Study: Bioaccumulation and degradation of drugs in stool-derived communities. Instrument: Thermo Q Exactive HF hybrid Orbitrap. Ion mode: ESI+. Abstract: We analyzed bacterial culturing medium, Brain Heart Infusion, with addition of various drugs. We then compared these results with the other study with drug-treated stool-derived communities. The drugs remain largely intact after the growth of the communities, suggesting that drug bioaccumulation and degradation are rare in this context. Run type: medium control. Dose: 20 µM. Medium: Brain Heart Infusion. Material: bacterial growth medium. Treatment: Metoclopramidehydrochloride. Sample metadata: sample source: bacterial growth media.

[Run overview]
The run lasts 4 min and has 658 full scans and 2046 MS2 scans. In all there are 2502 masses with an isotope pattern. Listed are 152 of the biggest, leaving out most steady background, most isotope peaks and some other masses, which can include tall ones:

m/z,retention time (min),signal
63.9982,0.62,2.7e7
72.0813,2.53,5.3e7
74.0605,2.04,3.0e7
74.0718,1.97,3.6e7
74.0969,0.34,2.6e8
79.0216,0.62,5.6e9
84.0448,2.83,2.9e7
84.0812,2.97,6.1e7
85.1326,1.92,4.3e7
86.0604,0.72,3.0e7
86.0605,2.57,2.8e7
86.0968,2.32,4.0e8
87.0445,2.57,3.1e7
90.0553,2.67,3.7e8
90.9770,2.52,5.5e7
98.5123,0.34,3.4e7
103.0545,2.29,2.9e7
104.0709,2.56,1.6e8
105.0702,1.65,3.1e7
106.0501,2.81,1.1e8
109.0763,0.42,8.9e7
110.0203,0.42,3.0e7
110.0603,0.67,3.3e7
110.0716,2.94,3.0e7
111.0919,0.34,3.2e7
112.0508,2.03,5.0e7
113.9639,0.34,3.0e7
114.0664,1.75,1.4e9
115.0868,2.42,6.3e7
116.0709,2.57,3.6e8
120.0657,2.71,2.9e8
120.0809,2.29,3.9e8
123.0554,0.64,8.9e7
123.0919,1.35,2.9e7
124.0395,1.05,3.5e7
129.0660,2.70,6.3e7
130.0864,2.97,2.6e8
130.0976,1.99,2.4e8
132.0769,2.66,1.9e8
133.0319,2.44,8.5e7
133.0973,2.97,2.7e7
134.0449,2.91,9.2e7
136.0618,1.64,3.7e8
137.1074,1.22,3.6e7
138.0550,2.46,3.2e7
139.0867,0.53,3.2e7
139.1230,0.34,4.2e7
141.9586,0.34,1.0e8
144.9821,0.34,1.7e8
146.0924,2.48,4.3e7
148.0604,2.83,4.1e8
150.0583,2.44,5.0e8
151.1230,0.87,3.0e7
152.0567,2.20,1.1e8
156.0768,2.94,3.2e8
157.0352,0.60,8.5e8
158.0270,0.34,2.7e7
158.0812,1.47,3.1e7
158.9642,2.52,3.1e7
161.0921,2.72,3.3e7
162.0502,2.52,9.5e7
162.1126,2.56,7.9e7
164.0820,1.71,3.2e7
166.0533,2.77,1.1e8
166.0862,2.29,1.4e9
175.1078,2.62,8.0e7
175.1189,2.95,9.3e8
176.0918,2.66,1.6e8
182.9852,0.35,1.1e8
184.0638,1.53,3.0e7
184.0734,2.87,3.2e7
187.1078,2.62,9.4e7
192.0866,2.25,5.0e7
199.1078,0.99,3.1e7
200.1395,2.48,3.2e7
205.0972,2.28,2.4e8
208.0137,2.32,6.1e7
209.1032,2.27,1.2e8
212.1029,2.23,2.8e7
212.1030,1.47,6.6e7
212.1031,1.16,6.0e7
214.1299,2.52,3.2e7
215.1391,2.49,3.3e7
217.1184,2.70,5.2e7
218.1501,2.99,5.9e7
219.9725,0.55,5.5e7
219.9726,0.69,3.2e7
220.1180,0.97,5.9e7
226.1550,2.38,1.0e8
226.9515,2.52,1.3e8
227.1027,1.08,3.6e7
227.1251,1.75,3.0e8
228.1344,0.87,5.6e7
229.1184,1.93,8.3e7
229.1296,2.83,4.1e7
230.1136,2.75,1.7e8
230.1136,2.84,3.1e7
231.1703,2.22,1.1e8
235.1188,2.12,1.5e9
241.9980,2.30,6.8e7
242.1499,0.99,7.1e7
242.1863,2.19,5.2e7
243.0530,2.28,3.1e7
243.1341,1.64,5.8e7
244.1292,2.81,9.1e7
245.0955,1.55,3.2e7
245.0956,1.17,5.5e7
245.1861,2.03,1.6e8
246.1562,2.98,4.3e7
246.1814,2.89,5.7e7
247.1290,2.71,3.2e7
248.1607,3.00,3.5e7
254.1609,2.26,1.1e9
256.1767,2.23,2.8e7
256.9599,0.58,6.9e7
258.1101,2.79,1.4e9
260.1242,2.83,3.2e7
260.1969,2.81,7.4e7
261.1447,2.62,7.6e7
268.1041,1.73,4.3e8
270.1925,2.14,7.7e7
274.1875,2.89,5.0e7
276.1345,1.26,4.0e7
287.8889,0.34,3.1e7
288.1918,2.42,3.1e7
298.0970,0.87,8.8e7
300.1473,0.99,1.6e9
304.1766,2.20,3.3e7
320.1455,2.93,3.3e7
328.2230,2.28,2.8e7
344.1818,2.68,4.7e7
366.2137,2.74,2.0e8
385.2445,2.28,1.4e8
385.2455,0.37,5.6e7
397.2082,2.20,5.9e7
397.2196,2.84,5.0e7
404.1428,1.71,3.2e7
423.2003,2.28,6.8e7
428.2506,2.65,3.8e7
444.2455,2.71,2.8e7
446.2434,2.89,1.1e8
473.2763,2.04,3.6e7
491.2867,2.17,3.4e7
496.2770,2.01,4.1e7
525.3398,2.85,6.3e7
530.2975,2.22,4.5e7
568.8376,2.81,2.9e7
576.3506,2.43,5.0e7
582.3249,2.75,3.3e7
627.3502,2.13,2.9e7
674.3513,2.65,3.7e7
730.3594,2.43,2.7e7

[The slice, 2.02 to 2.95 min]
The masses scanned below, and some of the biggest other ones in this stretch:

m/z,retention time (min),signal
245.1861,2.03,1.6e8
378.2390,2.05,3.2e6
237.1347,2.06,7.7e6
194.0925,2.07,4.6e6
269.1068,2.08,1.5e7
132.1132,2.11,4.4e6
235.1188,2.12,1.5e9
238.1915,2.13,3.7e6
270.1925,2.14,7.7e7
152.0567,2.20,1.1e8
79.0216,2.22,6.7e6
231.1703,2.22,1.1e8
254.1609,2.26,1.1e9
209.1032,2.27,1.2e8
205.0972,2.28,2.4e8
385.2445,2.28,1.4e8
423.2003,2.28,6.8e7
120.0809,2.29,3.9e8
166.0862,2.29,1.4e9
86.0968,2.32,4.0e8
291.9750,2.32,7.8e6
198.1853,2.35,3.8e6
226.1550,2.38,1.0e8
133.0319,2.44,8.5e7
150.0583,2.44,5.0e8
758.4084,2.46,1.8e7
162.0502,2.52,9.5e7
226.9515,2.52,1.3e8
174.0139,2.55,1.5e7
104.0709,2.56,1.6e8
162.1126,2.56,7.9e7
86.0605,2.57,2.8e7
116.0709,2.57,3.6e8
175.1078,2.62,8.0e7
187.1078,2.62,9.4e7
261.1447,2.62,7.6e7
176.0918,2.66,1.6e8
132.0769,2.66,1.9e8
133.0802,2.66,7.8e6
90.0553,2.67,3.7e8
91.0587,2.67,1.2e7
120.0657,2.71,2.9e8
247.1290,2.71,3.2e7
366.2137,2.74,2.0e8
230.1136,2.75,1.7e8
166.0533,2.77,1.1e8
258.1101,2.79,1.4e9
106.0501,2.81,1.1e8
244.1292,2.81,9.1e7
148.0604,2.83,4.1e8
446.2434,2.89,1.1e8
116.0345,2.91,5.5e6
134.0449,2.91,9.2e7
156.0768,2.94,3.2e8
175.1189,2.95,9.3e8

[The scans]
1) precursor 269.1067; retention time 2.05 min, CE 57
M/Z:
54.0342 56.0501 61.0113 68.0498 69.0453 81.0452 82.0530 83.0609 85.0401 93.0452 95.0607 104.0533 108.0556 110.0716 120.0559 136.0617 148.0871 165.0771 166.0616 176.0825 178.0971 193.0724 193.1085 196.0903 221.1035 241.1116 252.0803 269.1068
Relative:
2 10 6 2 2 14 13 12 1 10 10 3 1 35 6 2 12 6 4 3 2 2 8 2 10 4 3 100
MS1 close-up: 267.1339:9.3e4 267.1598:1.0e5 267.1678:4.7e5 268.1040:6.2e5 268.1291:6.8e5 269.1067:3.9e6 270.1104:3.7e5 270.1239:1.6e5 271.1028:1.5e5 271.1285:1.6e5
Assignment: Likely formula C11H16N4O2S ([M+H]+, ion C11H17N4O2S+).
Possible structures for C11H16N4O2S [M+H]+ (probability): CSCCC1NC(=O)C(Cc2cnc[nH]2)NC1=O (in silico), p=0.17; something else, p=0.83

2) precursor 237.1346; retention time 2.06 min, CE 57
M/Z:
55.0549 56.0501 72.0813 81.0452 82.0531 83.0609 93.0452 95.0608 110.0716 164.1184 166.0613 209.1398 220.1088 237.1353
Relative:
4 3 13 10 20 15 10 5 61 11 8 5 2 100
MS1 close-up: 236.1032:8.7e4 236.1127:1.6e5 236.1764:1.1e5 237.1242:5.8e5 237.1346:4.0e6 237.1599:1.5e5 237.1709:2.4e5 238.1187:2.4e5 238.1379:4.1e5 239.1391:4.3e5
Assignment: Level 3: related to the [M+H]+ ion of Cyclo(his-pro), O=C1NC(Cc2cnc[nH]2)C(=O)N2CCCC12, with +H2 (+2.0157 Da). Likely C11H16N4O2, observed as [M+H]+. Likely change: two more hydrogens (a reduced form).

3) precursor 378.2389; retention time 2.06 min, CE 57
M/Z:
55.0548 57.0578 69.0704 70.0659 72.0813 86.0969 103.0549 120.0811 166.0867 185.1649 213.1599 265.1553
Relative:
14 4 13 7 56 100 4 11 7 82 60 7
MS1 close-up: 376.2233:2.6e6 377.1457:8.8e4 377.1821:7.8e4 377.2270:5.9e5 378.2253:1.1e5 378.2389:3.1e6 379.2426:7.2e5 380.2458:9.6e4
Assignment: Likely formula C20H31N3O4 ([M+H]+, ion C20H32N3O4+).
Possible structures for C20H31N3O4 [M+H]+ (probability): Ile-Val-Phe, CCC(C)C(N)C(=O)NC(C(=O)NC(Cc1ccccc1)C(=O)O)C(C)C, p=0.44; Leu-Val-Phe, CC(C)CC(N)C(=O)NC(C(=O)NC(Cc1ccccc1)C(=O)O)C(C)C, p=0.04; Val-Ile-Phe, CCC(C)C(NC(=O)C(N)C(C)C)C(=O)NC(Cc1ccccc1)C(=O)O, p=0.03; something else, p=0.49

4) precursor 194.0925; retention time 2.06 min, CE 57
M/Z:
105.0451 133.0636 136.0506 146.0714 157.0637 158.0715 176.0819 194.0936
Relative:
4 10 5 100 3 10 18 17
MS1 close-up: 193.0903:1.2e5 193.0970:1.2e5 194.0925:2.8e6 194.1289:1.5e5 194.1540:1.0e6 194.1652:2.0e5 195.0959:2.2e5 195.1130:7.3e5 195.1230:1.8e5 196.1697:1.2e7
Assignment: Likely formula C9H11N3O2 ([M+H]+, ion C9H12N3O2+).

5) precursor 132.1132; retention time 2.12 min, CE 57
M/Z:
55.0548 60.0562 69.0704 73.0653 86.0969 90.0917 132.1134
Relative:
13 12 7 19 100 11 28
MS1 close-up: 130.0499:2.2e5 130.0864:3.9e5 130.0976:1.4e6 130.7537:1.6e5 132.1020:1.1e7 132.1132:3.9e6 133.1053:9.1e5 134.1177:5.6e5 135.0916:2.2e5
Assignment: Likely formula C5H13N3O ([M+H]+, ion C5H14N3O+). The spectrum may be mixed.

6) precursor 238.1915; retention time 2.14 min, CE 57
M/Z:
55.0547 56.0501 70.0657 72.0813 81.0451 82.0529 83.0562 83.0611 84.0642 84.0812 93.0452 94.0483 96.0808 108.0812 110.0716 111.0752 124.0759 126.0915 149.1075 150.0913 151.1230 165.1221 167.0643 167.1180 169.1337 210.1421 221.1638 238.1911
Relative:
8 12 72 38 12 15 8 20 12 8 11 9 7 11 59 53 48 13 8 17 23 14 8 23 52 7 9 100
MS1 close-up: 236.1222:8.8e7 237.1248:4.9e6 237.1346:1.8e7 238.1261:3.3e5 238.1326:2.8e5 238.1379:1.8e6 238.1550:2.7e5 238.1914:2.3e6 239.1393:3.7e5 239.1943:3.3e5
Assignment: Low-mass fragments fit 169.1337 C9H17N2O+, 124.0759 C7H10NO+, 110.0716 C5H8N3+, 72.0813 C4H10N+, 70.0657 C4H8N+. Commonly read as 110.0716 (histidine immonium), 70.0657 (proline immonium), though other structures fit. No formula scored well. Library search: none. The spectrum may be mixed.

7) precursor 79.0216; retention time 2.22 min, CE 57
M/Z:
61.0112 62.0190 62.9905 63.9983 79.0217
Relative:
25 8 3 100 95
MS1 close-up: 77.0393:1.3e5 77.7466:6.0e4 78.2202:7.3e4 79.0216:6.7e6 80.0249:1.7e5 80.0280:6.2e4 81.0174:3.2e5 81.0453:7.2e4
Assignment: Mass differences fit H2O to 61.0112. [M+H]+ of C2H6OS: Dimethyl sulfoxide, C[S+](C)[O-].
Possible structures for C2H6OS [M+H]+ (probability): Dimethyl sulfoxide, C[S+](C)[O-], p=0.90; something else, p=0.10

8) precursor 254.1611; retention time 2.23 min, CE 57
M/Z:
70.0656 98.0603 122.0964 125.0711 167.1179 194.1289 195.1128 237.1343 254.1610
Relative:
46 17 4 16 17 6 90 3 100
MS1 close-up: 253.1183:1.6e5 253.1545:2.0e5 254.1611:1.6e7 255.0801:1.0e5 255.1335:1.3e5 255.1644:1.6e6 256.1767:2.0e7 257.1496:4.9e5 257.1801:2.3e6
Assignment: Tentatively Verpacamide A, NC(N)=NCCCC1NC(=O)C2CCCN2C1=O or a related isomer (C11H19N5O2, [M+H]+). Class: Carboxylic acids and derivatives.

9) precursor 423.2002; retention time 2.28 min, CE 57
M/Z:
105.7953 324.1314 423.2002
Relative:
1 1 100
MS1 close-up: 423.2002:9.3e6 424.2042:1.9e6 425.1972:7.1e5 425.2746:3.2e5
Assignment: Composition C18H32KN4O5+; not identified further. Another ion of the same compound would help confirm this.

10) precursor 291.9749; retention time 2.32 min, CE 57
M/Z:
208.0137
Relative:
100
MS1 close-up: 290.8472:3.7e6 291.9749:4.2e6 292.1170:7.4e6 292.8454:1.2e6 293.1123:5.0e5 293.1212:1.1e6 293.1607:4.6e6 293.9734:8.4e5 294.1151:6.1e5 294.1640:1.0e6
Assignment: Formula candidates: C6H9NNaO7P2+ 0.22. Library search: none. The spectrum may be mixed.

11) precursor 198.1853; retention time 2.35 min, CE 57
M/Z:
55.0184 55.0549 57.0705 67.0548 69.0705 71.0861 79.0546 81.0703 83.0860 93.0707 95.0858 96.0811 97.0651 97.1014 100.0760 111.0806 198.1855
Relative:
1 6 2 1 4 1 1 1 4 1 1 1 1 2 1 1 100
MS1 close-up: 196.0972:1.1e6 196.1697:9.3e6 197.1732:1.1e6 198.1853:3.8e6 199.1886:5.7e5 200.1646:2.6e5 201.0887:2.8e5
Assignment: Tentatively Azacyclotridecan-2-one, O=C1CCCCCCCCCCCN1 (C12H23NO, [M+H]+).
Possible structures (probability): Azacyclotridecan-2-one, O=C1CCCCCCCCCCCN1 as [M+H]+, p=0.58; 5-aminododecanoic acid, CCCCCCCC(N)CCCC(=O)O as [M+H-H2O]+, p=0.03; something else, p=0.39

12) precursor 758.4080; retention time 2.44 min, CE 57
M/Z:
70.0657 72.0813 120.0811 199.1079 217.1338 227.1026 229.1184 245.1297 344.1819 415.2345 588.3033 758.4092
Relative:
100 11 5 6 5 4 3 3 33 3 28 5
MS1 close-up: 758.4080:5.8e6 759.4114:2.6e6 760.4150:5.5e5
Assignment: Likely formula C37H55N7O10 ([M+H]+, ion C37H56N7O10+). A better scan would help confirm this.
Possible structures for C37H55N7O10 [M+H]+ (probability): CC(NC(=O)C(N)C(C)C)C(=O)N1CCCC1C(=O)NC(Cc1ccccc1)C(=O)N1CCCC1C(=O)NC(CCC(=O)O)C(=O)NC(C(=O)O)C(C)C (in silico), p=0.17; something else, p=0.83

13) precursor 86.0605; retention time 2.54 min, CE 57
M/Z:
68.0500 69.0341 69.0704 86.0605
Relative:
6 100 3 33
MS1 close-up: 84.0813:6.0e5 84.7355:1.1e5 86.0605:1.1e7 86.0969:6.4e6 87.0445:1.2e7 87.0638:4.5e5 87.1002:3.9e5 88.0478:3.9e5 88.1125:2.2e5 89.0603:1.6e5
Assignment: Mass differences fit NH3 to 69.0341. Low-mass fragments fit 69.0341 C4H5O+, 68.0500 C4H6N+. No formula scored well. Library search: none.

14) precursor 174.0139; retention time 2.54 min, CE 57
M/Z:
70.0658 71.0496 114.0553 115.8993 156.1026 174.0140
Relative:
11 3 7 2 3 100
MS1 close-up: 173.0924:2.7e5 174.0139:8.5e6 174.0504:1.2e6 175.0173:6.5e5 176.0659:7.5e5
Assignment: No formula scored well. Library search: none.

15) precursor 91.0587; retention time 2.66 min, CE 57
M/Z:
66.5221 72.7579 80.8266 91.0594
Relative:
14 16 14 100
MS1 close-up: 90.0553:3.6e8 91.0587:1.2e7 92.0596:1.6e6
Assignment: Ion formula probably C3H8NO2+. The selected precursor is its M+1 isotope peak.

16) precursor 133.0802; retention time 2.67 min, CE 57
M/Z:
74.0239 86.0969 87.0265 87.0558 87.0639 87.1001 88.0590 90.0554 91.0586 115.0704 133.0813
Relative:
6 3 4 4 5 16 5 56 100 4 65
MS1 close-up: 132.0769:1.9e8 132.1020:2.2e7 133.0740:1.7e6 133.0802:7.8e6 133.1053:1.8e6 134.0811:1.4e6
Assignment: Composition C4H10N3O2+; not identified further. The selected precursor is its M+1 isotope peak.

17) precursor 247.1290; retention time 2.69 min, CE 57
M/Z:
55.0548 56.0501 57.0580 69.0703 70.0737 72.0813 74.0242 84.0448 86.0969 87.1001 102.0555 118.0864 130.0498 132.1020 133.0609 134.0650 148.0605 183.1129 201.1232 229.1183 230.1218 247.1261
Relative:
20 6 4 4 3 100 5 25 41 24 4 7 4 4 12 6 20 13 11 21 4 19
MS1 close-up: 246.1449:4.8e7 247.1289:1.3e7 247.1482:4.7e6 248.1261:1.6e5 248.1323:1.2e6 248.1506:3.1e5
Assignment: Mass differences fit H2O to 229.1183, CH2O2 to 201.1232, CH2O2 + H2O to 183.1129. [M+H]+ of C10H18N2O5; probably Val-Glu, CC(C)C(N)C(=O)NC(CCC(=O)O)C(=O)O or a near isomer. Class: Carboxylic acids and derivatives.

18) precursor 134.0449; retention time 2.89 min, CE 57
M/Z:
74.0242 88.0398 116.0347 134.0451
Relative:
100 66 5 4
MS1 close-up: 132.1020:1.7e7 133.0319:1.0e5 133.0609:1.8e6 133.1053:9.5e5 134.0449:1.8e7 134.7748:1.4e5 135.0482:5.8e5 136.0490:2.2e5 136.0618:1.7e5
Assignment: [M+H]+ of C4H7NO4: Aspartic acid, NC(CC(=O)O)C(=O)O.
Possible structures for C4H7NO4 [M+H]+ (probability): Aspartic acid, NC(CC(=O)O)C(=O)O, p=0.97; something else, p=0.03

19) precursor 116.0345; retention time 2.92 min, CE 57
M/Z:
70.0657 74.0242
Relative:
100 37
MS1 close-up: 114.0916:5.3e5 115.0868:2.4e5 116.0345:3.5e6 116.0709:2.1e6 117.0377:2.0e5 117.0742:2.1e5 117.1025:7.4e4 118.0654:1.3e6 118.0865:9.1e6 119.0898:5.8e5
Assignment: Comes out with scan 18, and the two masses fit one molecule, C4H7NO4, as [M+H]+ there and [M+H-H2O]+ here. So this ion is probably C4H6NO3+.

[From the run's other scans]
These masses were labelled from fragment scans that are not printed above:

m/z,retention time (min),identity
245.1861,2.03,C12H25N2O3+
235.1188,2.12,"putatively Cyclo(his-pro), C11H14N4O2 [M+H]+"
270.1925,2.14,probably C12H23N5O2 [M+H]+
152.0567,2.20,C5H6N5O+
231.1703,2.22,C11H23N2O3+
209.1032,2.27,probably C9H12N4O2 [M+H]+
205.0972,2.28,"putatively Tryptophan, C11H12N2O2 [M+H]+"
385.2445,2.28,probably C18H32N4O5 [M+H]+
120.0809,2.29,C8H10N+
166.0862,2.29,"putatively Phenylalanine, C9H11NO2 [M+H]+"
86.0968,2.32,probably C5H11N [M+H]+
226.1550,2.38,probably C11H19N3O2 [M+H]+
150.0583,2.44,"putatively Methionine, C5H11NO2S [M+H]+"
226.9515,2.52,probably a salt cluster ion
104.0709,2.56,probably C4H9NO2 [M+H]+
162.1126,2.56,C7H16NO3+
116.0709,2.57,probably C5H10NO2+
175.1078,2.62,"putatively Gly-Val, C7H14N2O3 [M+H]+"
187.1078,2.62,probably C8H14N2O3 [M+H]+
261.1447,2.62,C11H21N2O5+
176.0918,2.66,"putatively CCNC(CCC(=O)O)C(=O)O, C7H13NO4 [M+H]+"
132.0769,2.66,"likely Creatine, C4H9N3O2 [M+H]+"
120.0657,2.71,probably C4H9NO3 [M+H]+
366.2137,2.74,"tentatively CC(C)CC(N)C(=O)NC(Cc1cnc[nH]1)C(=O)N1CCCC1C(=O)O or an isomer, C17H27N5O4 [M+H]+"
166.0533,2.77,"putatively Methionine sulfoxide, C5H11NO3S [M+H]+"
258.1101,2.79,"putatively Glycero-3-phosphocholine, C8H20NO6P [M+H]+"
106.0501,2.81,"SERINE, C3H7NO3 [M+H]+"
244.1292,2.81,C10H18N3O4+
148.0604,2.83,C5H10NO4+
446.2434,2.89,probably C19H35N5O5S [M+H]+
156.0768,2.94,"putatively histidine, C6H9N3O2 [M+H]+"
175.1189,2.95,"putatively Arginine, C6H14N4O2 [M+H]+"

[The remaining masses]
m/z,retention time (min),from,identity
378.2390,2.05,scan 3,probably C20H31N3O4 [M+H]+
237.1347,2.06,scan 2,probably C11H16N4O2 [M+H]+
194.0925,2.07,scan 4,probably C9H11N3O2 [M+H]+
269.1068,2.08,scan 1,probably C11H16N4O2S [M+H]+
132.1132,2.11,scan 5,probably C5H13N3O [M+H]+ (the spectrum may be mixed)
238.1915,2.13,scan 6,unassigned
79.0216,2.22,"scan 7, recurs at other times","Dimethyl sulfoxide, C2H6OS [M+H]+, usually a lab contaminant (perhaps background, or a peak's tail)"
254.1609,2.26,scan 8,"tentatively Verpacamide A or an isomer, C11H19N5O2 [M+H]+"
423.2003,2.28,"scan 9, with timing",probably [M+K]+ of the molecule that gives 385.2445 (C18H32N4O5)
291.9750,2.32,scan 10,unassigned
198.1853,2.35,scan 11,"tentatively Azacyclotridecan-2-one, C12H23NO [M+H]+, usually a lab contaminant"
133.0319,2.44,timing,probably [M+H-NH3]+ of the molecule that gives 150.0583 (putatively Methionine)
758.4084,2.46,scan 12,probably C37H55N7O10 [M+H]+
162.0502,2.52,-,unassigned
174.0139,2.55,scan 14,unassigned
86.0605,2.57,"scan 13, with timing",probably [M+H-H2O]+ of the molecule that gives 104.0709 (C4H9NO2)
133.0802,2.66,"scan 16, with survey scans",probably an isotope peak of 132.0769
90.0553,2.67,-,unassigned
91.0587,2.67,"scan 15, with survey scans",probably an isotope peak of 90.0553
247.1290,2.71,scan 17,"likely Val-Glu or an isomer, C10H18N2O5 [M+H]+"
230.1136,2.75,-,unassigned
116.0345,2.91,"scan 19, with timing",probably [M+H-H2O]+ of the molecule that gives 134.0449 (Aspartic acid)
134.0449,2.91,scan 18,"Aspartic acid, C4H7NO4 [M+H]+"

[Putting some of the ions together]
- At 2.28 min, 2 masses probably come from one molecule, C18H32N4O5: 385.2445 [M+H]+ and 423.2003 [M+K]+.
- At 2.44 min, 2 masses probably come from one molecule, putatively Methionine (C5H11NO2S): 150.0583 [M+H]+ and 133.0319 [M+H-NH3]+.
- At 2.56 min, 2 masses probably come from one molecule, C4H9NO2: 104.0709 [M+H]+ and 86.0605 [M+H-H2O]+.
- At 2.91 min, 2 masses probably come from one molecule, Aspartic acid (C4H7NO4): 134.0449 [M+H]+ and 116.0345 [M+H-H2O]+.